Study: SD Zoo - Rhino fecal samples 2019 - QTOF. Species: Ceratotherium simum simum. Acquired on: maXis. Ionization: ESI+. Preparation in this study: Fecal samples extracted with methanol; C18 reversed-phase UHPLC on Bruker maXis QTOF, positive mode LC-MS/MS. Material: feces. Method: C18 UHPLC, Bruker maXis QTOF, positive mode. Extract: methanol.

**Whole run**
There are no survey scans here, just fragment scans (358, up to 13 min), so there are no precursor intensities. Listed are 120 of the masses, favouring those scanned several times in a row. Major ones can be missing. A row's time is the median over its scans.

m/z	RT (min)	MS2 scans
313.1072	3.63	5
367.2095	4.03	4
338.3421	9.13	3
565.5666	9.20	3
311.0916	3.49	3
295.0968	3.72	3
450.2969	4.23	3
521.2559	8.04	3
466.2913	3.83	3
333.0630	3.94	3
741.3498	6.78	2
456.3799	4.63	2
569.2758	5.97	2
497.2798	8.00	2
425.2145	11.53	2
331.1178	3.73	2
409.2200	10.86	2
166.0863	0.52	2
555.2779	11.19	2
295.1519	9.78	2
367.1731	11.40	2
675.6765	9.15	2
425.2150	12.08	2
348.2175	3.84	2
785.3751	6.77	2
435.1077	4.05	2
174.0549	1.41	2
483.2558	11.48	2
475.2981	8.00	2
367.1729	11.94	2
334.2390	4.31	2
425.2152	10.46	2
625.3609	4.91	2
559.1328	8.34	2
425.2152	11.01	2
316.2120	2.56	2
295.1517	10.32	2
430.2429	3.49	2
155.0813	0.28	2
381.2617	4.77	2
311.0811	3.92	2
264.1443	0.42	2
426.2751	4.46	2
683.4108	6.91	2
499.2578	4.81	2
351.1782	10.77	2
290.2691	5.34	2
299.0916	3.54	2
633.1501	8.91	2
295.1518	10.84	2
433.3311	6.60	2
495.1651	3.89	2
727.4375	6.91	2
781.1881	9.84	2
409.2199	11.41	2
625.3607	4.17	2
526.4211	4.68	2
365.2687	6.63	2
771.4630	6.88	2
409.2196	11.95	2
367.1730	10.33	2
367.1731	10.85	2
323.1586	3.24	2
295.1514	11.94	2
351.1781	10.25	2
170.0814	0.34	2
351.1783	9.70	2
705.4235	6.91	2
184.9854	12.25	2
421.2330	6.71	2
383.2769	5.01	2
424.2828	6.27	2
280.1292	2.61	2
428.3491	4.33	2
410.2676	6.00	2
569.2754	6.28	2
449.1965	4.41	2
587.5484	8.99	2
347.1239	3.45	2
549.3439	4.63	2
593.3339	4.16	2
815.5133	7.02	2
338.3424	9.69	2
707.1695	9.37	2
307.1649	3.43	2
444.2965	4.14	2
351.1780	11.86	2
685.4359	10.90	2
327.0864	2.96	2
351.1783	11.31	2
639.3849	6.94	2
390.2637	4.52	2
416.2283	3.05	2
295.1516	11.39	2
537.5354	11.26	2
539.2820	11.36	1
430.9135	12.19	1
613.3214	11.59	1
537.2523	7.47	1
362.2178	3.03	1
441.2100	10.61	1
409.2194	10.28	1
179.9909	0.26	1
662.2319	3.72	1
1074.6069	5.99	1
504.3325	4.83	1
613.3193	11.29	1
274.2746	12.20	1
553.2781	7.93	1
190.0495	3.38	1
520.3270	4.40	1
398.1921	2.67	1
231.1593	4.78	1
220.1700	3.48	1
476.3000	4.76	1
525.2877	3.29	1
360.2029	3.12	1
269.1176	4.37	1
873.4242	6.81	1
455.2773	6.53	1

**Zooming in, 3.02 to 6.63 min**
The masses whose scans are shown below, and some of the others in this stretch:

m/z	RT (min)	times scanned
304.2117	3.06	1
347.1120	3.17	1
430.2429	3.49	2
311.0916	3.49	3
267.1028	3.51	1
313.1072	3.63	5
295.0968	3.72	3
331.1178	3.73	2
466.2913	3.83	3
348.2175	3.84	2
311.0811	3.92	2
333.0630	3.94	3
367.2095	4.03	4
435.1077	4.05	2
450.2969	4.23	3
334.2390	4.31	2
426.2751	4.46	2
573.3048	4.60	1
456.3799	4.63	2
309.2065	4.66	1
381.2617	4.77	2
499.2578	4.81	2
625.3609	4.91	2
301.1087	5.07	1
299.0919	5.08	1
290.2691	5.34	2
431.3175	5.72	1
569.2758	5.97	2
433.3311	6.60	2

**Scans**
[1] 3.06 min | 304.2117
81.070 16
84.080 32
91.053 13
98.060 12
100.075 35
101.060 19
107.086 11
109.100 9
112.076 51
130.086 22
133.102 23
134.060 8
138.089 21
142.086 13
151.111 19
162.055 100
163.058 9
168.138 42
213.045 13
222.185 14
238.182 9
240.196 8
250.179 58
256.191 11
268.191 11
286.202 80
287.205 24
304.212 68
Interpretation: C15H30NO5+; most likely C15H29NO5 as [M+H]+. No structure assigned. Estimated probability 0.98.
Fragment ions:
- 81.070 = C6H9+
- 84.080 = C5H10N+
- 91.053 = C7H7+
- 98.060 = C5H8NO+
- 100.075 = C5H10NO+
- 101.060 = C5H9O2+
- 107.086 = C8H11+
- 109.100 = C8H13+
- 112.076 = C6H10NO+
- 130.086 = C6H12NO2+
- 133.102 = C10H13+
- 134.060 = C8H8NO+
- 142.086 = C7H12NO2+
- 151.111 = C10H15O+
- 168.138 = C10H18NO+
- 222.185 = C14H24NO+
- 240.196 = C14H26NO2+ loss of CH2O2 + H2O
- 250.179 = C15H24NO2+ loss of 3 H2O
- 256.191 = C14H26NO3+ loss of CH4O2
- 268.191 = C15H26NO3+ loss of 2 H2O
- 286.202 = C15H28NO4+ loss of H2O
- 304.212 = C15H30NO5+ (precursor)
Structure candidates for C15H29NO5 [M+H]+, most likely first:
- O=C(O)CCCCCCCC(O)CNCCCCC(=O)O (in silico) (11%)
- none of these (89%)

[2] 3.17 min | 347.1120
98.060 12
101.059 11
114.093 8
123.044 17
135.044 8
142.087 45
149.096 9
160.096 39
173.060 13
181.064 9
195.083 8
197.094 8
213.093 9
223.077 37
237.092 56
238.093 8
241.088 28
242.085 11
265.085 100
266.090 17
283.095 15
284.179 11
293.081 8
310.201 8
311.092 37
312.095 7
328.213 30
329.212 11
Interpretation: Best ion formula, uncertain: C18H19O7+. Estimated probability 0.50.
Fragment ions:
- 101.059 = C5H9O2+
- 123.044 = C7H7O2+
- 135.044 = C8H7O2+
- 149.096 = C10H13O+
- 173.060 = C11H9O2+
- 181.064 = C13H9O+
- 223.077 = C15H11O2+
- 237.092 = C16H13O2+
- 265.085 = C17H13O3+
- 283.095 = C17H15O4+ loss of CH2O2 + H2O
- 293.081 = C18H13O4+ loss of 3 H2O
- 311.092 = C18H15O5+ loss of 2 H2O

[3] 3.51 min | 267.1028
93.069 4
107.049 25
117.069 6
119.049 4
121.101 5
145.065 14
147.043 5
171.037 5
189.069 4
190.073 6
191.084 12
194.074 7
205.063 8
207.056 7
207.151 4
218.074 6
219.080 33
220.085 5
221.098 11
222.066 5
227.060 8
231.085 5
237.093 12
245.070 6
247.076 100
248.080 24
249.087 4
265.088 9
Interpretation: Reads as metal adduct ion. Estimated probability 0.63.

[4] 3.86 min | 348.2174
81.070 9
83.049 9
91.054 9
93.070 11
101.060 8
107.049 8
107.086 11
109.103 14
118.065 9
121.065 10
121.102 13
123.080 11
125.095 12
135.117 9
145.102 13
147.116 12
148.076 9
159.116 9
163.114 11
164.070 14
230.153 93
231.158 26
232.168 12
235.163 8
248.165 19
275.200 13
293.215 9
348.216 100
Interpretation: Best ion formula, uncertain: C20H30NO4+. Estimated probability 0.89.
Fragment ions:
- 81.070 = C6H9+
- 83.049 = C5H7O+
- 91.054 = C7H7+
- 93.070 = C7H9+
- 101.060 = C5H9O2+
- 107.049 = C7H7O+
- 107.086 = C8H11+
- 118.065 = C8H8N+
- 121.065 = C8H9O+
- 121.102 = C9H13+
- 123.080 = C8H11O+
- 135.117 = C10H15+
- 145.102 = C11H13+
- 147.116 = C11H15+
- 148.076 = C9H10NO+
- 159.116 = C12H15+
- 164.070 = C9H10NO2+
- 230.153 = C15H20NO+
- 232.168 = C15H22NO+
- 248.165 = C15H22NO2+
- 275.200 = C18H27O2+ loss of C2H3NO2
- 348.216 = C20H30NO4+ (precursor)

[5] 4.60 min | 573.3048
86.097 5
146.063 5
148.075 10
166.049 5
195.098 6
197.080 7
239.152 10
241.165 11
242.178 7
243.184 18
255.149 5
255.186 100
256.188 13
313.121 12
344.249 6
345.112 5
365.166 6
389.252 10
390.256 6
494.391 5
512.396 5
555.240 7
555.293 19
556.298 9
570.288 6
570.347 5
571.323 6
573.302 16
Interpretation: Neutral losses: H2O to 555.293. Fragments with one fitting formula: 86.097 C5H12N+.

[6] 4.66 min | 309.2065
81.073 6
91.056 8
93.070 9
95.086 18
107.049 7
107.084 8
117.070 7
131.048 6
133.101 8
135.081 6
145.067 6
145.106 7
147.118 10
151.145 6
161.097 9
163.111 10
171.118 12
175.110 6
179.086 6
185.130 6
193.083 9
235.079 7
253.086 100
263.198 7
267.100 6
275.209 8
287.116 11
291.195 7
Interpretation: Best ion formula, uncertain: C18H29O4+. Much of the strong signal is not assigned to this ion.

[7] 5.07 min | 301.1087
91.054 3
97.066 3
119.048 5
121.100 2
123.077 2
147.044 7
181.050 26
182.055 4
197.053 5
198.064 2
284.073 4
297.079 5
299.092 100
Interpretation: Ranked ion formulas (unconfirmed): C17H17O5+ 0.30.

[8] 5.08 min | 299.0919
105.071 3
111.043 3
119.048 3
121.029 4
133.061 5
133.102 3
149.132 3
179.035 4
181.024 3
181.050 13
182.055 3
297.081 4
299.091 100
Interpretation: Best ion formula, uncertain: C17H15O5+.

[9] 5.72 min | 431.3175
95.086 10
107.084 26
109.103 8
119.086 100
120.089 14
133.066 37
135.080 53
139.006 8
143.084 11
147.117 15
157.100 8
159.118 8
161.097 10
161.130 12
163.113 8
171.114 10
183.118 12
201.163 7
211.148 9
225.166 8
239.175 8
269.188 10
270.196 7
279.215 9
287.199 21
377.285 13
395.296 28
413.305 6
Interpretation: Best ion formula, uncertain: C27H43O4+. This scan alone may not settle the call. Estimated probability 0.66.
Fragment ions:
- 95.086 = C7H11+
- 119.086 = C9H11+
- 133.066 = C9H9O+
- 135.080 = C9H11O+
- 147.117 = C11H15+
- 163.113 = C11H15O+
- 201.163 = C15H21+
- 211.148 = C16H19+
- 287.199 = C19H27O2+
- 377.285 = C27H37O+ loss of 3 H2O
- 395.296 = C27H39O2+ loss of 2 H2O
- 413.305 = C27H41O3+ loss of H2O

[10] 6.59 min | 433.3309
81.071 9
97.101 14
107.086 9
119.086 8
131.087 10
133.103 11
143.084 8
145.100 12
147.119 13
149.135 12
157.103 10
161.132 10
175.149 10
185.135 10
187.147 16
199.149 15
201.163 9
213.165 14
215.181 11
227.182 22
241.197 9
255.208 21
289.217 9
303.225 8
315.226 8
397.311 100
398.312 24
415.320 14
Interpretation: Composition C27H45O4+; not identified further. This scan alone may not settle the call. Estimated probability 0.98.
Fragment ions:
- 97.101 = C7H13+
- 119.086 = C9H11+
- 145.100 = C11H13+
- 161.132 = C12H17+
- 187.147 = C14H19+
- 201.163 = C15H21+
- 289.217 = C19H29O2+
- 397.311 = C27H41O2+ loss of 2 H2O
- 415.320 = C27H43O3+ loss of H2O
Structure candidates, most likely first:
- 3beta,4beta-dihydroxycholest-5-en-26-oate, CC(CCCC(C)C1CCC2C3CC=C4C(O)C(O)CCC4(C)C3CCC12C)C(=O)O as [M+H]+ (4%)
- trihydroxycholestanoic acid, CC(CCCC(C)C1CCC2C3C(O)CC4CC(O)CCC4(C)C3CC(O)C12C)C(=O)O as [M+H-H2O]+ (4%)
- CC(CCCC(C)C1CC(O)C2C3C(O)CC4CC(O)CCC4(C)C3CCC12C)C(=O)O as [M+H-H2O]+ (3%)
- CC(CCCC(C)C1C(O)CC2C3C(O)CC4CC(O)CCC4(C)C3CCC21C)C(=O)O as [M+H-H2O]+ (3%)
- none of these (86%)

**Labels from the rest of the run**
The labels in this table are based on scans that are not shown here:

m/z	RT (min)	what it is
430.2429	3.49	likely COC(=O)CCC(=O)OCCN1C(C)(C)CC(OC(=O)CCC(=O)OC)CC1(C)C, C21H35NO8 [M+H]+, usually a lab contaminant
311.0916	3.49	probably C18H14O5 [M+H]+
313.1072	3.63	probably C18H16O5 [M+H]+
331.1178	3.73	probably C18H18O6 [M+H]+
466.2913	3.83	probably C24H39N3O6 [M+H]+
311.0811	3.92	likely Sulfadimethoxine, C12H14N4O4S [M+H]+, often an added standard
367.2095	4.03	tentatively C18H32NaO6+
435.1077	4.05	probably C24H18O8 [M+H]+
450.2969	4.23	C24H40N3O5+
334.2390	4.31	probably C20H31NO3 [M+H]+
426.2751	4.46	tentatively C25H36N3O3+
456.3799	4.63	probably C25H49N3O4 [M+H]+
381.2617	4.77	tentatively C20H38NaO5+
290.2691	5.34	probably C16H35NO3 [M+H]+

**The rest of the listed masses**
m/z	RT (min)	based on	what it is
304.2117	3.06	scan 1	probably C15H29NO5 [M+H]+
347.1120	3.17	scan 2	tentatively C18H19O7+
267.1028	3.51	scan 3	probably a metal adduct ion
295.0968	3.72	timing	probably [M+H-2H2O]+ of the molecule that gives 331.1178 (C18H18O6)
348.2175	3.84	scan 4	tentatively C20H30NO4+
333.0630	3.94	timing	probably [M+Na]+ of the molecule that gives 311.0811 (likely Sulfadimethoxine), often an added standard
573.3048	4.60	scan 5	not assigned
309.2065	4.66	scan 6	tentatively C18H29O4+ (the spectrum may be mixed)
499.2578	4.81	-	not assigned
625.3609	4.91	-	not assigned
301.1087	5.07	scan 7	not assigned
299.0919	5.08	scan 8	tentatively C17H15O5+
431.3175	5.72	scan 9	tentatively C27H43O4+
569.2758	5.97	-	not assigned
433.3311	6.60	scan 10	probably C27H45O4+

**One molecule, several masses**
- At 3.73 min, 2 masses probably come from one molecule, C18H18O6: 331.1178 [M+H]+ and 295.0968 [M+H-2H2O]+.
- At 3.92 min, 2 masses probably come from one molecule, likely Sulfadimethoxine (C12H14N4O4S), often an added standard: 311.0811 [M+H]+ and 333.0630 [M+Na]+.